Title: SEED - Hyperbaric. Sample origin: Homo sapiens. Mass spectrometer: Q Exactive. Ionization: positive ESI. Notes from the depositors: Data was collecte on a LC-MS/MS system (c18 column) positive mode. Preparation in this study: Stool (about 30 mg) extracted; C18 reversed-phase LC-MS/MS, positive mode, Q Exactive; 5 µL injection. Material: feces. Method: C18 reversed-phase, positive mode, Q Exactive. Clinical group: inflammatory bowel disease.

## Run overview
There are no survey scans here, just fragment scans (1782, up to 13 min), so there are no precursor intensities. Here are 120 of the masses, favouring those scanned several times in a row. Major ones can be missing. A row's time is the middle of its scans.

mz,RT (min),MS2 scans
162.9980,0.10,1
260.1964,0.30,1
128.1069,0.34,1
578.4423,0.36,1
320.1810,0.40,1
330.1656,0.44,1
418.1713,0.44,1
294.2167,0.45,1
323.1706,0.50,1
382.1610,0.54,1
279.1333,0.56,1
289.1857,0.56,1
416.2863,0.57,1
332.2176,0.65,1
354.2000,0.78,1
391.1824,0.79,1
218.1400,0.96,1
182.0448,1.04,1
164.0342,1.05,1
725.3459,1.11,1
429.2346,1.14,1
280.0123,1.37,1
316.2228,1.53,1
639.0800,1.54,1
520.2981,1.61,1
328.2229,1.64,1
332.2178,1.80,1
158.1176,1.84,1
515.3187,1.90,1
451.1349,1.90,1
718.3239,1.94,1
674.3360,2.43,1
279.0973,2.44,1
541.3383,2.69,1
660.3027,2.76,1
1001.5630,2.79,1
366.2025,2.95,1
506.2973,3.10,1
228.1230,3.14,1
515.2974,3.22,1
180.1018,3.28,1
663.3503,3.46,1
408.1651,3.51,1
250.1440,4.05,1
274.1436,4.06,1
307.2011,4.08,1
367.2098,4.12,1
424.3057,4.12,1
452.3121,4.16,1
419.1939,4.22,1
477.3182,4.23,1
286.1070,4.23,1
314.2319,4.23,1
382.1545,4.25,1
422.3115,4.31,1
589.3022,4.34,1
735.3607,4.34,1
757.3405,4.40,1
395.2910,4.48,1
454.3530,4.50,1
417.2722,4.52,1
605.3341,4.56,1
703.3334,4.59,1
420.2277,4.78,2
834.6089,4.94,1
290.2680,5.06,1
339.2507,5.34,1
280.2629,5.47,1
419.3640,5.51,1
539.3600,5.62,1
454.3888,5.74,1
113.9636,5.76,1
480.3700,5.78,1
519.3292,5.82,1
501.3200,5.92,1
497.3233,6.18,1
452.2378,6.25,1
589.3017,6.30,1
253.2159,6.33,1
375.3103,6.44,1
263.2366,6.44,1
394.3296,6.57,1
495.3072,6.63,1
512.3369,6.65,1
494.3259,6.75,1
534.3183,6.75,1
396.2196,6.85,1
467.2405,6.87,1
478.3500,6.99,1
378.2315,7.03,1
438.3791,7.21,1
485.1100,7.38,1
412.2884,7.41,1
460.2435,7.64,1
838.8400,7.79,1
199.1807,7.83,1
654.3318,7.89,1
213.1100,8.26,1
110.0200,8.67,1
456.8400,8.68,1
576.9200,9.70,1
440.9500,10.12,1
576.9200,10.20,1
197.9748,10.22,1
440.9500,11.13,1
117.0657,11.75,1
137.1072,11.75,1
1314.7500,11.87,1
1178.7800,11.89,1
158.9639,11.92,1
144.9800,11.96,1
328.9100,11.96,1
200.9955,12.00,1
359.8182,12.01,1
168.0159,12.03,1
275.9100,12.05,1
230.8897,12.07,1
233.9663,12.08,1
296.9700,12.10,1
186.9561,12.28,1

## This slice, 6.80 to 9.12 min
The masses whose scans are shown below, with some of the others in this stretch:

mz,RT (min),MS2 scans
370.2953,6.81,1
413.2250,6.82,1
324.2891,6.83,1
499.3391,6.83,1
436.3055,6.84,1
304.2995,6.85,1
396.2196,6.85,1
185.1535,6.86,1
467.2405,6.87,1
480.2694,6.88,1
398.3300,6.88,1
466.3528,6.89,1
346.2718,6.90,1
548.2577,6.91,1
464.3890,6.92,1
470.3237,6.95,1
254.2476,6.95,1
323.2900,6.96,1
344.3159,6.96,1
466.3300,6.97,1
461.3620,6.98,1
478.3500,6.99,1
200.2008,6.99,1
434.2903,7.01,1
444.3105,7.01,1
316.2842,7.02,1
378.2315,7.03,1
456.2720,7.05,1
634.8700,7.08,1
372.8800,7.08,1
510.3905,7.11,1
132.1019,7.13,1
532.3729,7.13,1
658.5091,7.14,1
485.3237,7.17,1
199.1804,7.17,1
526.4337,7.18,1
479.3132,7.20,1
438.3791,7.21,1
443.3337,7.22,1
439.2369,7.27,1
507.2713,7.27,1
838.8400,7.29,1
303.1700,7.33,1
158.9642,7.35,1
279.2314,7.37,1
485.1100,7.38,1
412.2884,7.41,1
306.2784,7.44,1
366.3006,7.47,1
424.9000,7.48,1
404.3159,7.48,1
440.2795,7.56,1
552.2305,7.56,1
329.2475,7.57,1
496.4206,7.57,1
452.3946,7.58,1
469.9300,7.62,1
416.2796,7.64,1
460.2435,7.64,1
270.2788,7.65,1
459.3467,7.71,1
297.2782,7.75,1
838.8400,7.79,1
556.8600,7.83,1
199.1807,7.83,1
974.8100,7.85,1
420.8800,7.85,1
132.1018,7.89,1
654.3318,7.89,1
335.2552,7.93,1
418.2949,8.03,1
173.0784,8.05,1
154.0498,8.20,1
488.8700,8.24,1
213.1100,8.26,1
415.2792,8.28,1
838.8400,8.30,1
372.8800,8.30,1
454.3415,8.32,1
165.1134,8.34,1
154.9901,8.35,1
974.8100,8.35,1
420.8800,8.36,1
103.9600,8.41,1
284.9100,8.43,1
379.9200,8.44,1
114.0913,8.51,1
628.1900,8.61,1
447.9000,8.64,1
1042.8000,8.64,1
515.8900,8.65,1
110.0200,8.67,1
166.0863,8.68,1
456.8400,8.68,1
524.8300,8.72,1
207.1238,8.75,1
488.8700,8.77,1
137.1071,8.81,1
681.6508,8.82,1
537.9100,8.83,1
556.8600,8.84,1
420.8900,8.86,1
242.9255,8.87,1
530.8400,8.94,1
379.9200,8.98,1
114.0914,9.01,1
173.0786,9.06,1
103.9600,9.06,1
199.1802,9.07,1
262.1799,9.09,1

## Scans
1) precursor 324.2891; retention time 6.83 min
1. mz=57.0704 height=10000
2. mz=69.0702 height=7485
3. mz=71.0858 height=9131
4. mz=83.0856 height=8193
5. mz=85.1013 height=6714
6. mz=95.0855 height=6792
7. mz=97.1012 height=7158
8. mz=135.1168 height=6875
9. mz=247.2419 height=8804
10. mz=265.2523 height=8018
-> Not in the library, but it fragments like FA 18:1 amide offset by +42.0106 = +C2H2O. So [M+H]+ of C20H37NO2. Suggests an acetyl group added. The link is tentative.
Fragment ions: m/z 57.0704 C4H9+; m/z 69.0702 C5H9+; m/z 71.0858 C5H11+; m/z 83.0856 C6H11+; m/z 85.1013 C6H13+; m/z 95.0855 C7H11+; m/z 97.1012 C7H13+; m/z 135.1168 C10H15+; m/z 247.2419 C18H31+ loss of C2H7NO2; m/z 265.2523 C18H33O+ loss of C2H5NO

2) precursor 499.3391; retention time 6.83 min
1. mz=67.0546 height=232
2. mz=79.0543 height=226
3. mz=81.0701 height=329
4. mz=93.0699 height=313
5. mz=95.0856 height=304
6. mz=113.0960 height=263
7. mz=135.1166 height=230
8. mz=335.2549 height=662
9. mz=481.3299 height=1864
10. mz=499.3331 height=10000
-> Neutral losses: H2O to 481.3299. By mass alone: 135.1166 C10H15+, 95.0856 C7H11+, 93.0699 C7H9+, 81.0701 C6H9+, 79.0543 C6H7+, 67.0546 C5H7+.

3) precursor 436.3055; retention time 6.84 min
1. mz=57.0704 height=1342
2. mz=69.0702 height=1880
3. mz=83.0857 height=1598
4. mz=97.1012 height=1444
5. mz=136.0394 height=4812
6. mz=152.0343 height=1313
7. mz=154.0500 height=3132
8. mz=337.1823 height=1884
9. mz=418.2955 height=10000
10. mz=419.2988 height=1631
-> The ion is C25H42NO5+. Likely class: Benzene and substituted derivatives.
Fragment ions: m/z 57.0704 C4H9+; m/z 69.0702 C5H9+; m/z 83.0857 C6H11+; m/z 97.1012 C7H13+; m/z 136.0394 C7H6NO2+; m/z 152.0343 C7H6NO3+; m/z 154.0500 C7H8NO3+; m/z 418.2955 C25H40NO4+ loss of H2O

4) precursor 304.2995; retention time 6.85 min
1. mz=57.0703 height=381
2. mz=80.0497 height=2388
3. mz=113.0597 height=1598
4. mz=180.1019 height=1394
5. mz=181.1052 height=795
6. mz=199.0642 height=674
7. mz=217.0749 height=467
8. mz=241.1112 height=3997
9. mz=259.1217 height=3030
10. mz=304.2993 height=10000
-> Tentative composition C21H38N+.

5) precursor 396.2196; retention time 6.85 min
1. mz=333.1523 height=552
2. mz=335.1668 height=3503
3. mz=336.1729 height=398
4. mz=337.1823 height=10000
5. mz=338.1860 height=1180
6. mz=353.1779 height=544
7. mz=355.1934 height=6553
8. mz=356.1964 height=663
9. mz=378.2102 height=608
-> Ranked ion formulas (unconfirmed): C21H34NO4S+, score 0.90. Top candidate: [M+H]+ of C21H33NO4S. Assuming C21H34NO4S+: fragment formulas: 378.2102 C21H32NO3S+, 355.1934 C19H31O4S+, 353.1779 C19H29O4S+, 337.1823 C19H29O3S+, 335.1668 C19H27O3S+, 333.1523 C19H25O3S+.

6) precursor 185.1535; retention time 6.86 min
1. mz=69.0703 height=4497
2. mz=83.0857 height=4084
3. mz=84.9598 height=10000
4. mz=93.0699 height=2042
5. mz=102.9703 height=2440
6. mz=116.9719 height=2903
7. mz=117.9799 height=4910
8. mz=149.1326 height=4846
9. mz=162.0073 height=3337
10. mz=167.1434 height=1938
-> The ion is C11H21O2+. Much of the strong signal is not assigned to this ion.

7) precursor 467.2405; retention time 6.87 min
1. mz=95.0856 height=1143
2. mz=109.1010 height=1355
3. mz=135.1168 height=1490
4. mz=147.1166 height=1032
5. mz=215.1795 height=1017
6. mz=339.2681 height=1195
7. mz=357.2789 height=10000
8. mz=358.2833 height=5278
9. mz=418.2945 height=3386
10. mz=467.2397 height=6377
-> By mass alone: 147.1166 C11H15+, 135.1168 C10H15+, 109.1010 C8H13+, 95.0856 C7H11+.

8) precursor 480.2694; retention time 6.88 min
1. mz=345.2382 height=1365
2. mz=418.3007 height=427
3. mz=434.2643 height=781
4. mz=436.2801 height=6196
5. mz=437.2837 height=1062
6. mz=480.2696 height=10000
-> Neutral losses: CO2 to 436.2801, CH2O2 to 434.2643. Ranked ion formulas (unconfirmed): C24H38N3O7+, score 0.71. Top candidate: [M+H]+ of C24H37N3O7. Assuming C24H38N3O7+: peaks explained: 436.2801 C23H38N3O5+, 434.2643 C23H36N3O5+, 345.2382 C17H33N2O5+.

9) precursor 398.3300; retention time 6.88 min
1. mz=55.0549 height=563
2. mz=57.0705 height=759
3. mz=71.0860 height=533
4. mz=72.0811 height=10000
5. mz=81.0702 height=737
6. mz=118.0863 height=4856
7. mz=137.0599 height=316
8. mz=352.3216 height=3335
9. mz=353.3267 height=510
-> By mass alone: 118.0863 C5H12NO2+, 81.0702 C6H9+, 72.0811 C4H10N+, 71.0860 C5H11+, 57.0705 C4H9+, 55.0549 C4H7+.

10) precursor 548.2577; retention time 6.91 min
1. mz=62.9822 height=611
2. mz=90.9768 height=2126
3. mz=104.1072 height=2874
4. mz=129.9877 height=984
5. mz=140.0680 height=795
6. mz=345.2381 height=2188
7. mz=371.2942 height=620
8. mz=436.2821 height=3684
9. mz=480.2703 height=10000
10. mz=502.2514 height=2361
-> Neutral losses: CH2O2 to 502.2514. By mass alone: 104.1072 C5H14NO+. Possible markers: 104.1072 (choline).

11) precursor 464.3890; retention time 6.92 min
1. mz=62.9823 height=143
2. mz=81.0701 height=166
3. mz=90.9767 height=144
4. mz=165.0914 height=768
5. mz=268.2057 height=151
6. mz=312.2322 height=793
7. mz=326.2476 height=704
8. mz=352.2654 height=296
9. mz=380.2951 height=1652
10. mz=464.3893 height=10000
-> Tentative composition C32H50NO+.
Fragment ions: m/z 81.0701 C6H9+; m/z 268.2057 C19H26N+; m/z 312.2322 C21H30NO+; m/z 326.2476 C22H32NO+; m/z 352.2654 C24H34NO+; m/z 380.2951 C26H38NO+ loss of C6H12; m/z 464.3893 C32H50NO+ precursor

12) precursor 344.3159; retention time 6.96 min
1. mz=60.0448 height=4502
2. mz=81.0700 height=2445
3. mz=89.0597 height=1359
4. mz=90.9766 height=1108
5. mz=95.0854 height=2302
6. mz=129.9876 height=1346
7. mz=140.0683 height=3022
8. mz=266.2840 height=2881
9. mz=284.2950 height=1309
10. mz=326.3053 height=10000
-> Probably Cer 20:0;O2, C20H41NO3, as [M+H]+.
Fragment ions: m/z 60.0448 C2H6NO+; m/z 81.0700 C6H9+; m/z 95.0854 C7H11+; m/z 266.2840 C18H36N+ loss of C2H6O3; m/z 284.2950 C18H38NO+ loss of C2H4O2; m/z 326.3053 C20H40NO2+ loss of H2O

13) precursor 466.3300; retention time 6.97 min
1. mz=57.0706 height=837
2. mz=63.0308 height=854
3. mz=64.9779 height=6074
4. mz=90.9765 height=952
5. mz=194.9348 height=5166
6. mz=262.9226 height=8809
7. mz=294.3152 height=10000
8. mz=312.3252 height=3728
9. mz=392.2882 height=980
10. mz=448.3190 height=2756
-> A weak lead: LPE O-18:1, C23H48NO6P, [M+H]+.
Fragment ions: m/z 57.0706 C4H9+; m/z 294.3152 C20H40N+; m/z 312.3252 C20H42NO+; m/z 448.3190 C23H47NO5P+ loss of H2O

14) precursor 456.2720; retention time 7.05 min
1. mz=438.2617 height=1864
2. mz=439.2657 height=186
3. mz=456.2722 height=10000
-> Tentative composition C25H39NNaO5+.
Fragment ions: m/z 438.2617 C25H37NNaO4+ loss of H2O; m/z 456.2722 C25H39NNaO5+ precursor
Structure candidates for C25H39NO5 [M+Na]+, most likely first: 0.25 19-hydroxyl-19,20-dihydrophomacin C, CC1=CC2C=C(C)C(C)C3C(CC(C)C)NC(=O)C23C(=O)CC(O)C(O)CC(CO)C1; 0.75 other

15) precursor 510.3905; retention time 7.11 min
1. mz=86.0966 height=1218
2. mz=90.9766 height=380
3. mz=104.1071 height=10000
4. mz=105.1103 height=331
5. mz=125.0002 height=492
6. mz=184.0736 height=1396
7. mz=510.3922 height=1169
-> LPC O-18:0, C26H56NO6P, [M+H]+ (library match).
Fragment ions: m/z 86.0966 C5H12N+; m/z 104.1071 C5H14NO+; m/z 125.0002 C2H6O4P+; m/z 184.0736 C5H15NO4P+; m/z 510.3922 C26H57NO6P+ precursor

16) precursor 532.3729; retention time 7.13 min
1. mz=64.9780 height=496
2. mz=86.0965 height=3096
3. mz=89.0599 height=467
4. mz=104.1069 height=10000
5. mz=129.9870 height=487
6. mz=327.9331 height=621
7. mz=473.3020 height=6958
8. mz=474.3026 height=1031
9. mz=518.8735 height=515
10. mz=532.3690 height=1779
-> Comes out with scan 15, and together they fit one molecule, C26H56NO6P, as [M+H]+ there and [M+Na]+ here. Probably LPC O-18:0, C26H56NO6P, as [M+Na]+.
Fragment ions: m/z 86.0965 C5H12N+; m/z 104.1069 C5H14NO+; m/z 473.3020 C23H47NaO6P+ loss of C3H9N; m/z 532.3690 C26H56NNaO6P+ precursor

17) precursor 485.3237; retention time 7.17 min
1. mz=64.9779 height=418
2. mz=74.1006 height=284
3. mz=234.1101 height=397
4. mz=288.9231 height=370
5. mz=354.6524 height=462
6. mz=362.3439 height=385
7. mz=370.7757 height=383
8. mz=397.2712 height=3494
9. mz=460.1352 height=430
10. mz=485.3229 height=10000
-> [M+Na]+ of C28H46O5; a weak lead is CC(CCC(=O)OCC=CCO)C1CCC2C3CCC4CC(O)CCC4(C)C3CC(O)C12C or something close to it. Another ion of the same compound would help confirm this.
Fragment ions: m/z 397.2712 C24H38NaO3+ loss of C4H8O2; m/z 485.3229 C28H46NaO5+ precursor

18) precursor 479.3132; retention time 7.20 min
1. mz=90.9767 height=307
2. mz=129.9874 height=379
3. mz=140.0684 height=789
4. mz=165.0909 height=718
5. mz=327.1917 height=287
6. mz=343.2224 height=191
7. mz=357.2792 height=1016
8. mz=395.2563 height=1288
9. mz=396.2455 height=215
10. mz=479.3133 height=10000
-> Ion C29H44NaO4+, likely [M+Na]+ of C29H44O4; structure open. A better scan would help confirm this.
Fragment ions: m/z 165.0909 C10H13O2+; m/z 327.1917 C19H28NaO3+; m/z 357.2792 C24H37O2+; m/z 479.3133 C29H44NaO4+ precursor

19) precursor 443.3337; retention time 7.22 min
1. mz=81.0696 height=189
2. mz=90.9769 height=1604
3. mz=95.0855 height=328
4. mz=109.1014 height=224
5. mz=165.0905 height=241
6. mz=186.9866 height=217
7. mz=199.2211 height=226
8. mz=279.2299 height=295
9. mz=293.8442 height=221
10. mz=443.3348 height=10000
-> The ion is C23H48NaO6+. Another ion of the same compound would help confirm this.

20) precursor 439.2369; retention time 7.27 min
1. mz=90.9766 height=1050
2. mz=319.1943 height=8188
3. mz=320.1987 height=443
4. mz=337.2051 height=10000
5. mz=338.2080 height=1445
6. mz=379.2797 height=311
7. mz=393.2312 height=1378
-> Neutral losses: CH2O2 to 393.2312. Ranked ion formulas (unconfirmed): C21H35N4O4S+, score 0.39.

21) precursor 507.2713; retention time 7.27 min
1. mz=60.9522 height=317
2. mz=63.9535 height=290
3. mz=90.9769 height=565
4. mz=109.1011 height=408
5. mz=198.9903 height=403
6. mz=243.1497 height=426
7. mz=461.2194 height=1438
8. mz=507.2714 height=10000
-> The ion is C29H40NaO6+. Another ion of the same compound would help confirm this.

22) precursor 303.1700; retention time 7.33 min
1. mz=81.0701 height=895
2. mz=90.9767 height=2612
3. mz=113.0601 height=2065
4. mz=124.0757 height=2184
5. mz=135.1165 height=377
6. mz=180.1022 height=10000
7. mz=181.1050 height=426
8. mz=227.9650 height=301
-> Tentative composition C17H23N2O3+. The call may need more than this one scan.
Fragment ions: m/z 81.0701 C6H9+; m/z 113.0601 C6H9O2+; m/z 124.0757 C7H10NO+; m/z 180.1022 C10H14NO2+

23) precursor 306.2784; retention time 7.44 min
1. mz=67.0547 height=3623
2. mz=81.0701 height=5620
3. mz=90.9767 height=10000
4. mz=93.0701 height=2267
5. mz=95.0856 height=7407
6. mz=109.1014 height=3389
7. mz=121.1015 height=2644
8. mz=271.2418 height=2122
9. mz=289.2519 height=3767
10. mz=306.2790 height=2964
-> The ion is C20H36NO+.
Fragment ions: m/z 67.0547 C5H7+; m/z 81.0701 C6H9+; m/z 93.0701 C7H9+; m/z 95.0856 C7H11+; m/z 109.1014 C8H13+; m/z 121.1015 C9H13+; m/z 271.2418 C20H31+ loss of H2O + NH3; m/z 289.2519 C20H33O+ loss of NH3; m/z 306.2790 C20H36NO+ precursor

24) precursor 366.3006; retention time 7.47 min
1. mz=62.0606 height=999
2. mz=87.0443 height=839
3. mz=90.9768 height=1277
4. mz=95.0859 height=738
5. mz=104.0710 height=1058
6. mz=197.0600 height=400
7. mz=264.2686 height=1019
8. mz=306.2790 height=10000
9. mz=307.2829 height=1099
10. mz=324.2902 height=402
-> Ion C22H40NO3+, likely [M+H]+ of C22H39NO3; structure open.
Fragment ions: m/z 62.0606 C2H8NO+; m/z 87.0443 C4H7O2+; m/z 95.0859 C7H11+; m/z 104.0710 C4H10NO2+; m/z 264.2686 C18H34N+; m/z 306.2790 C20H36NO+ loss of C2H4O2; m/z 324.2902 C20H38NO2+ loss of C2H2O
Structure candidates for C22H39NO3 [M+H]+, most likely first: 0.22 CCCCCC=CCC=CCCCCCCCC(=O)NCCOC(C)=O (in silico); 0.78 other

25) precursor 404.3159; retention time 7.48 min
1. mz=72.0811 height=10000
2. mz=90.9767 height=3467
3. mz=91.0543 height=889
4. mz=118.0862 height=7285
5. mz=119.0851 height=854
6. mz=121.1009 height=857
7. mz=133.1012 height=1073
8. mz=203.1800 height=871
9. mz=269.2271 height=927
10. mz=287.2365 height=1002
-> Ion C25H42NO3+, likely [M+H]+ of C25H41NO3; structure open.
Fragment ions: m/z 72.0811 C4H10N+; m/z 91.0543 C7H7+; m/z 118.0862 C5H12NO2+; m/z 119.0851 C9H11+; m/z 121.1009 C9H13+; m/z 133.1012 C10H13+; m/z 203.1800 C15H23+; m/z 269.2271 C20H29+; m/z 287.2365 C20H31O+

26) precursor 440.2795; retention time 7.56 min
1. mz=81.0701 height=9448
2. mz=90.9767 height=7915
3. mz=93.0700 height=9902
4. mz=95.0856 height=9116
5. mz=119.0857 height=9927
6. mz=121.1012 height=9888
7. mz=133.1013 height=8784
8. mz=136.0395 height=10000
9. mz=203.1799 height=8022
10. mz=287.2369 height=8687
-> Probably FA 20:4 amide of 5-aminosalicylic acid, C27H37NO4, as [M+H]+.
Fragment ions: m/z 81.0701 C6H9+; m/z 93.0700 C7H9+; m/z 95.0856 C7H11+; m/z 119.0857 C9H11+; m/z 121.1012 C9H13+; m/z 133.1013 C10H13+; m/z 136.0395 C7H6NO2+; m/z 203.1799 C15H23+; m/z 287.2369 C20H31O+

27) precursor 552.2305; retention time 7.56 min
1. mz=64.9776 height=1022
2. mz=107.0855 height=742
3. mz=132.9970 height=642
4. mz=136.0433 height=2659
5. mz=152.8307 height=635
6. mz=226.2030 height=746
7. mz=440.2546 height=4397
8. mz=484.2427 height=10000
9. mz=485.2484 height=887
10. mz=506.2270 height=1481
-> Neutral losses: CH2O2 to 506.2270. By mass alone: 107.0855 C8H11+.

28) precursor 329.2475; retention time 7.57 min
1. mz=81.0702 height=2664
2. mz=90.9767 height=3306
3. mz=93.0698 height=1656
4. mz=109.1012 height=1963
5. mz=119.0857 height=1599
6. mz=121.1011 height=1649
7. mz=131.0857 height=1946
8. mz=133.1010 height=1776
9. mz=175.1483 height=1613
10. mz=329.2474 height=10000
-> The ion is C22H33O2+.
Fragment ions: m/z 81.0702 C6H9+; m/z 93.0698 C7H9+; m/z 109.1012 C8H13+; m/z 119.0857 C9H11+; m/z 121.1011 C9H13+; m/z 131.0857 C10H11+; m/z 133.1010 C10H13+; m/z 175.1483 C13H19+; m/z 329.2474 C22H33O2+ precursor

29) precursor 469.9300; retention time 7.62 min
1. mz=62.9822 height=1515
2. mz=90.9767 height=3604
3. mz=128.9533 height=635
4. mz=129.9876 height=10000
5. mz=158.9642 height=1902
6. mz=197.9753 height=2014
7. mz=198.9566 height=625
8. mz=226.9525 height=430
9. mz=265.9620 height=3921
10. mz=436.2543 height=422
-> Likely inorganic or metal-containing ion.

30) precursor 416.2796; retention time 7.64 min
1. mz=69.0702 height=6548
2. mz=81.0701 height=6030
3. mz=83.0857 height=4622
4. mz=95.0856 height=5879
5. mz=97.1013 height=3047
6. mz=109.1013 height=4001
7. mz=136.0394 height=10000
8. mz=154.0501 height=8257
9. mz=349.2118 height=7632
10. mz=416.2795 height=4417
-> Ion C25H38NO4+, likely [M+H]+ of C25H37NO4; structure open.
Fragment ions: m/z 69.0702 C5H9+; m/z 81.0701 C6H9+; m/z 83.0857 C6H11+; m/z 95.0856 C7H11+; m/z 97.1013 C7H13+; m/z 109.1013 C8H13+; m/z 136.0394 C7H6NO2+; m/z 154.0501 C7H8NO3+; m/z 416.2795 C25H38NO4+ precursor

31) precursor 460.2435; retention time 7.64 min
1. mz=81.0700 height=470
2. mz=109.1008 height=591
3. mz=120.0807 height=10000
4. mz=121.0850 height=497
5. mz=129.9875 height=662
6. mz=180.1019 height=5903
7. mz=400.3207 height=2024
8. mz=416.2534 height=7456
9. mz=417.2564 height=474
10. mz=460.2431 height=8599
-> Appears at about the same time as scan 30, and together they fit one molecule, C25H37NO4, as [M+H]+ there and [M+2Na-H]+ here. Without that clue: Neutral losses: CO2 to 416.2534. By mass alone: 120.0807 C8H10N+, 109.1008 C8H13+. Possible markers: 120.0807 (phenylalanine immonium). Ranked ion formulas (unconfirmed): C24H34N3O6+, score 0.44.

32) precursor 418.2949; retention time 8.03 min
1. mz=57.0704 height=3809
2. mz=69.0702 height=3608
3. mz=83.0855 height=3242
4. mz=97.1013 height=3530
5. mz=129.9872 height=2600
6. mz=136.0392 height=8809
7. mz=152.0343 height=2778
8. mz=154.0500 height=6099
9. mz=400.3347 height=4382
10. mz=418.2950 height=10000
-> A weak lead: FA 18:1 amide of 5-aminosalicylic acid, C25H39NO4, [M+H]+.
Fragment ions: m/z 57.0704 C4H9+; m/z 69.0702 C5H9+; m/z 83.0855 C6H11+; m/z 97.1013 C7H13+; m/z 136.0392 C7H6NO2+; m/z 152.0343 C7H6NO3+; m/z 154.0500 C7H8NO3+; m/z 418.2950 C25H40NO4+ precursor

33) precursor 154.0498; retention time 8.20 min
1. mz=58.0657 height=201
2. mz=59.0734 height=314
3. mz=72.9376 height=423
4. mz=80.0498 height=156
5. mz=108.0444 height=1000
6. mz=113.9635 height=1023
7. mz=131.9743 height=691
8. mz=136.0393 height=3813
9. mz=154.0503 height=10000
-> [M+H]+ of C7H7NO3; a weak lead is 5-Aminosalicylic acid, Nc1ccc(O)c(C(=O)O)c1 or something close to it.
Fragment ions: m/z 80.0498 C5H6N+ loss of C2H2O3; m/z 108.0444 C6H6NO+ loss of CH2O2; m/z 136.0393 C7H6NO2+ loss of H2O; m/z 154.0503 C7H8NO3+ precursor
Structure candidates for C7H7NO3 [M+H]+, most likely first: 0.31 5-Aminosalicylic acid, Nc1ccc(O)c(C(=O)O)c1; 0.05 2-Amino-5-hydroxybenzoic acid, Nc1ccc(O)cc1C(=O)O; 0.64 other

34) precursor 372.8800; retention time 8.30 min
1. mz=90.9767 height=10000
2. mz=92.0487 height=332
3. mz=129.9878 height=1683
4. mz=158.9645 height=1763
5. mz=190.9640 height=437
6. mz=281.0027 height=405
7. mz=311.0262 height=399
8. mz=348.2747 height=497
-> Likely inorganic or metal-containing ion.

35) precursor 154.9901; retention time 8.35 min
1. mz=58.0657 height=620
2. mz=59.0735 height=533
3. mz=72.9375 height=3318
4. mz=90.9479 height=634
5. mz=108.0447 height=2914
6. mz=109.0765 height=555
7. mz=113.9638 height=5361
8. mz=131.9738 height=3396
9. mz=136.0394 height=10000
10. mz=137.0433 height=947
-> Likely inorganic or metal-containing ion. A better scan would help confirm this.

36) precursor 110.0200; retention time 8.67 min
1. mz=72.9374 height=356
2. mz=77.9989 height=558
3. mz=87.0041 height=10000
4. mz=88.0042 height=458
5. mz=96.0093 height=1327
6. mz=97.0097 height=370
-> Likely inorganic or metal-containing ion. A better scan would help confirm this.

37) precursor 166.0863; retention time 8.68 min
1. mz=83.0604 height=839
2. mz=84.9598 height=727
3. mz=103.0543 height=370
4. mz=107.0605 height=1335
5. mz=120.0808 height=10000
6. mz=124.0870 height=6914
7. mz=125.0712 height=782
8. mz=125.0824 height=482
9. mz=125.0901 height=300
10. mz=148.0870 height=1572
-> Phenylalanine, NC(Cc1ccccc1)C(=O)O; C9H11NO2, [M+H]+. No standard was run.
Fragment ions: m/z 120.0808 C8H10N+ phenylalanine immonium
Structure candidates for C9H11NO2 [M+H]+, most likely first: 0.90 Phenylalanine, NC(Cc1ccccc1)C(=O)O; 0.10 other

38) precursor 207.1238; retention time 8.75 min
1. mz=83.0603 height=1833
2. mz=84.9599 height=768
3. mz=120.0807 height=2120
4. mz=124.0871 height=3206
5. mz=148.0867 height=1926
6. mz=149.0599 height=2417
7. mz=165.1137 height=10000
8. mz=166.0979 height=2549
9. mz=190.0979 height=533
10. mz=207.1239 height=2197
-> Ion C10H15N4O+, likely [M+H]+ of C10H14N4O; structure open.
Fragment ions: m/z 83.0603 C4H7N2+; m/z 120.0807 C8H10N+ loss of C2H5N3O; m/z 124.0871 C6H10N3+ loss of C4H5NO; m/z 148.0867 C8H10N3+ loss of C2H5NO; m/z 165.1137 C8H13N4+ loss of C2H2O; m/z 166.0979 C8H12N3O+ loss of C2H3N; m/z 190.0979 C10H12N3O+ loss of NH3; m/z 207.1239 C10H15N4O+ precursor

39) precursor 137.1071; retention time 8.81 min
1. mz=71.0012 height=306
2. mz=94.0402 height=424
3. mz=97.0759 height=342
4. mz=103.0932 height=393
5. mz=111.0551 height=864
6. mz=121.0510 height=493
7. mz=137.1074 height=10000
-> Tentative composition C8H13N2+. A better scan would help confirm this.

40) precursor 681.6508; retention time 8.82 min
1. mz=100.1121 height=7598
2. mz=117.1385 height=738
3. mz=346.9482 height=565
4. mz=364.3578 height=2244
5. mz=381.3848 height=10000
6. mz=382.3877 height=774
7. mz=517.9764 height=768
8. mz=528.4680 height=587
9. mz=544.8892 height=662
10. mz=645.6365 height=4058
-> [M+H]+ of C42H84N2O4; a weak lead is CCCCCCC(O)CCCCCCCCCCC(=O)NCCCCCCNC(=O)CCCCCCCCCCC(O)CCCCCC or something close to it. Likely class: Fatty Acyls.
Fragment ions: m/z 100.1121 C6H14N+; m/z 117.1385 C6H17N2+; m/z 364.3578 C24H46NO+; m/z 381.3848 C24H49N2O+

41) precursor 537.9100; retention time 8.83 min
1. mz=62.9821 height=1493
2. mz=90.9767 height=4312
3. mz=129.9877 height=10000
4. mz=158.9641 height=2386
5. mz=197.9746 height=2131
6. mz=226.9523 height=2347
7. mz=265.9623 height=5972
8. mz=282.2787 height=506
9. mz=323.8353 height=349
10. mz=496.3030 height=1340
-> Likely inorganic or metal-containing ion.

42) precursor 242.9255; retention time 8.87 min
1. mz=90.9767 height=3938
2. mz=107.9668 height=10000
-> Likely inorganic or metal-containing ion.

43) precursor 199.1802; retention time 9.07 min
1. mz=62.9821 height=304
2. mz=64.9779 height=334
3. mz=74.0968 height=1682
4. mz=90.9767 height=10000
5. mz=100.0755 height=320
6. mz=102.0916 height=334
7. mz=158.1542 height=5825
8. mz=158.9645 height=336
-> Tentative composition C11H23N2O+. Much of the strong signal is not assigned to this ion.

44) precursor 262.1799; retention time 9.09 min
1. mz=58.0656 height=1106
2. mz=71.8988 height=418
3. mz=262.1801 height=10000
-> The ion is C16H24NO2+. A better scan would help confirm this.
Fragment ions: m/z 58.0656 C3H8N+; m/z 262.1801 C16H24NO2+ precursor

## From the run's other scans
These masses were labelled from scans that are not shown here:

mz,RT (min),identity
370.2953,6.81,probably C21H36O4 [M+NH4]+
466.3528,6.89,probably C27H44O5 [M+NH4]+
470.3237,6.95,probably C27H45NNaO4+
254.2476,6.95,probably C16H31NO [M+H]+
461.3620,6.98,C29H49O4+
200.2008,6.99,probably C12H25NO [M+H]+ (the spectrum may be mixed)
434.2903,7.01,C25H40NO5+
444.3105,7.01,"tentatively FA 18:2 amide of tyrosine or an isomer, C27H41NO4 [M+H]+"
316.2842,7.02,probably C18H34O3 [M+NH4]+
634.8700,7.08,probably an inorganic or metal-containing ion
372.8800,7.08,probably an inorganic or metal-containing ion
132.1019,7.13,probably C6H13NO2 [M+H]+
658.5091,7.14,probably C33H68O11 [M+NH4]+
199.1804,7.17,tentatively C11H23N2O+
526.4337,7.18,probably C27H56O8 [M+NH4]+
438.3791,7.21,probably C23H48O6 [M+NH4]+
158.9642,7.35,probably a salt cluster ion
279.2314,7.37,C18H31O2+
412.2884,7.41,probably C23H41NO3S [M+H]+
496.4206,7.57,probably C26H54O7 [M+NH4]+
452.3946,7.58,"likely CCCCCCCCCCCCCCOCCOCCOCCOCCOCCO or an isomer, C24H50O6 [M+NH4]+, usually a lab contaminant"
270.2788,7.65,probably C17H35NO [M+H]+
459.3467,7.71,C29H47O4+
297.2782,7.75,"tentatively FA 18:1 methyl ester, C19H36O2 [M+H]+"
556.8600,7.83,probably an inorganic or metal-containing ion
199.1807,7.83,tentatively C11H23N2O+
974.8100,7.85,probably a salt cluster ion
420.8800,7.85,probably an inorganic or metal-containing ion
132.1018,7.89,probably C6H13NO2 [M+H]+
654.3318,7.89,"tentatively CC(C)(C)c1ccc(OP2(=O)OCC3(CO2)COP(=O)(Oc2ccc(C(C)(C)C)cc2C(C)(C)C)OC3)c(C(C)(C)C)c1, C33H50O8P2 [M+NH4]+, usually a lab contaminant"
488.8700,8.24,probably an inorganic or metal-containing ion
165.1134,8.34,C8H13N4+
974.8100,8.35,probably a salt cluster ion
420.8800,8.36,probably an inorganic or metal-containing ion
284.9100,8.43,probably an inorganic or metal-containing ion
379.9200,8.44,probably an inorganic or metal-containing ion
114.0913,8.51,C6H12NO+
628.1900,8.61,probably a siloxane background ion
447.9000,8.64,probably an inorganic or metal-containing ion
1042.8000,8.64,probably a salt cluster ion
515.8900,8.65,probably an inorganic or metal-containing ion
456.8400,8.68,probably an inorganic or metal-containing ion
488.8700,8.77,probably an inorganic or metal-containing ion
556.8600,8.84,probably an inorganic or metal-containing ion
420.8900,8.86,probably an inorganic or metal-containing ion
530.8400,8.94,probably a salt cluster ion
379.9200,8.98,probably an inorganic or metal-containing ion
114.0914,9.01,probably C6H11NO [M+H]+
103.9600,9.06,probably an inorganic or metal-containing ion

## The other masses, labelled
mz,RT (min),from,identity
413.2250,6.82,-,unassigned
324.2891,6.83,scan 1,probably C20H37NO2 [M+H]+
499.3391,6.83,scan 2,unassigned
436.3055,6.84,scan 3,C25H42NO5+
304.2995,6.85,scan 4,tentatively C21H38N+
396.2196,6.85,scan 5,unassigned
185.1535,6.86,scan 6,probably C11H21O2+ (the spectrum may be mixed)
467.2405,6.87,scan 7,unassigned
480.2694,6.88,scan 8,unassigned
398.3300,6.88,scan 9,unassigned
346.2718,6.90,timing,probably [M+Na]+ of the molecule that gives 324.2891 (C20H37NO2)
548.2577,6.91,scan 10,unassigned
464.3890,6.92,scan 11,tentatively C32H50NO+
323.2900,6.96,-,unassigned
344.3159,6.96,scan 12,"likely Cer 20:0;O2, C20H41NO3 [M+H]+"
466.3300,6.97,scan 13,"tentatively LPE O-18:1, C23H48NO6P [M+H]+"
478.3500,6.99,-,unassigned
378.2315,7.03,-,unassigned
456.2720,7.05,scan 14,tentatively C25H39NNaO5+
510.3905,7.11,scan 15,"putatively LPC O-18:0, C26H56NO6P [M+H]+"
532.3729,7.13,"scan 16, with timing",probably [M+Na]+ of the molecule that gives 510.3905 (putatively LPC O-18:0)
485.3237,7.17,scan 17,"tentatively CC(CCC(=O)OCC=CCO)C1CCC2C3CCC4CC(O)CCC4(C)C3CC(O)C12C or an isomer, C28H46O5 [M+Na]+"
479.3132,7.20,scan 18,probably C29H44O4 [M+Na]+
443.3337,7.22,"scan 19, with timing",probably [M+Na]+ of the molecule that gives 438.3791 (C23H48O6)
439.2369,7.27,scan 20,unassigned
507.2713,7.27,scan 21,probably C29H40NaO6+
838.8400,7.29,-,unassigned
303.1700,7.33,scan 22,tentatively C17H23N2O3+
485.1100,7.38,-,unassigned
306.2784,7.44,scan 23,C20H36NO+
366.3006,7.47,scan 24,probably C22H39NO3 [M+H]+
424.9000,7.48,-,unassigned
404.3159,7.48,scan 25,probably C25H41NO3 [M+H]+
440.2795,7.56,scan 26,"likely FA 20:4 amide of 5-aminosalicylic acid, C27H37NO4 [M+H]+"
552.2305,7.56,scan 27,unassigned
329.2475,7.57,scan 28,C22H33O2+
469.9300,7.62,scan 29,probably an inorganic or metal-containing ion
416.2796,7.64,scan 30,probably C25H37NO4 [M+H]+
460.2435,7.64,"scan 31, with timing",probably [M+2Na-H]+ of the molecule that gives 416.2796 (C25H37NO4)
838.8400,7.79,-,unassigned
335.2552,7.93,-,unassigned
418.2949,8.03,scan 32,"tentatively FA 18:1 amide of 5-aminosalicylic acid, C25H39NO4 [M+H]+"
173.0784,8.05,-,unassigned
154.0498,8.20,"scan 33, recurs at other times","tentatively 5-Aminosalicylic acid or an isomer, C7H7NO3 [M+H]+ (perhaps background, or a peak's tail)"
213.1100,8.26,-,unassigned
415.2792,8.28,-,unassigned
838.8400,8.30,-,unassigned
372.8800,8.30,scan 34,probably an inorganic or metal-containing ion
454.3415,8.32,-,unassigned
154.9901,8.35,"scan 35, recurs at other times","probably an inorganic or metal-containing ion (perhaps background, or a peak's tail)"
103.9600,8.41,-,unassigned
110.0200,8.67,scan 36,probably an inorganic or metal-containing ion
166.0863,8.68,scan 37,"Phenylalanine, C9H11NO2 [M+H]+"
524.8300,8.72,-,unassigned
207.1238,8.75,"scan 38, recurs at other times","probably C10H14N4O [M+H]+ (perhaps background, or a peak's tail)"
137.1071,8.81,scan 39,tentatively C8H13N2+
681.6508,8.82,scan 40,"tentatively CCCCCCC(O)CCCCCCCCCCC(=O)NCCCCCCNC(=O)CCCCCCCCCCC(O)CCCCCC or an isomer, C42H84N2O4 [M+H]+, usually a lab contaminant"
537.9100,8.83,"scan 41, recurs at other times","probably an inorganic or metal-containing ion (perhaps background, or a peak's tail)"
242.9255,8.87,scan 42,probably an inorganic or metal-containing ion
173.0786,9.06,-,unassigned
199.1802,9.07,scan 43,tentatively C11H23N2O+ (the spectrum may be mixed)
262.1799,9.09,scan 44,probably C16H24NO2+

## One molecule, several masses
- At 6.83 min, 2 masses probably come from one molecule, C20H37NO2: 324.2891 [M+H]+ and 346.2718 [M+Na]+.
- At 7.11 min, 2 masses probably come from one molecule, putatively LPC O-18:0 (C26H56NO6P): 510.3905 [M+H]+ and 532.3729 [M+Na]+.
- At 7.21 min, 2 masses probably come from one molecule, C23H48O6: 438.3791 [M+NH4]+ and 443.3337 [M+Na]+.
- At 7.64 min, 2 masses probably come from one molecule, C25H37NO4: 416.2796 [M+H]+ and 460.2435 [M+2Na-H]+.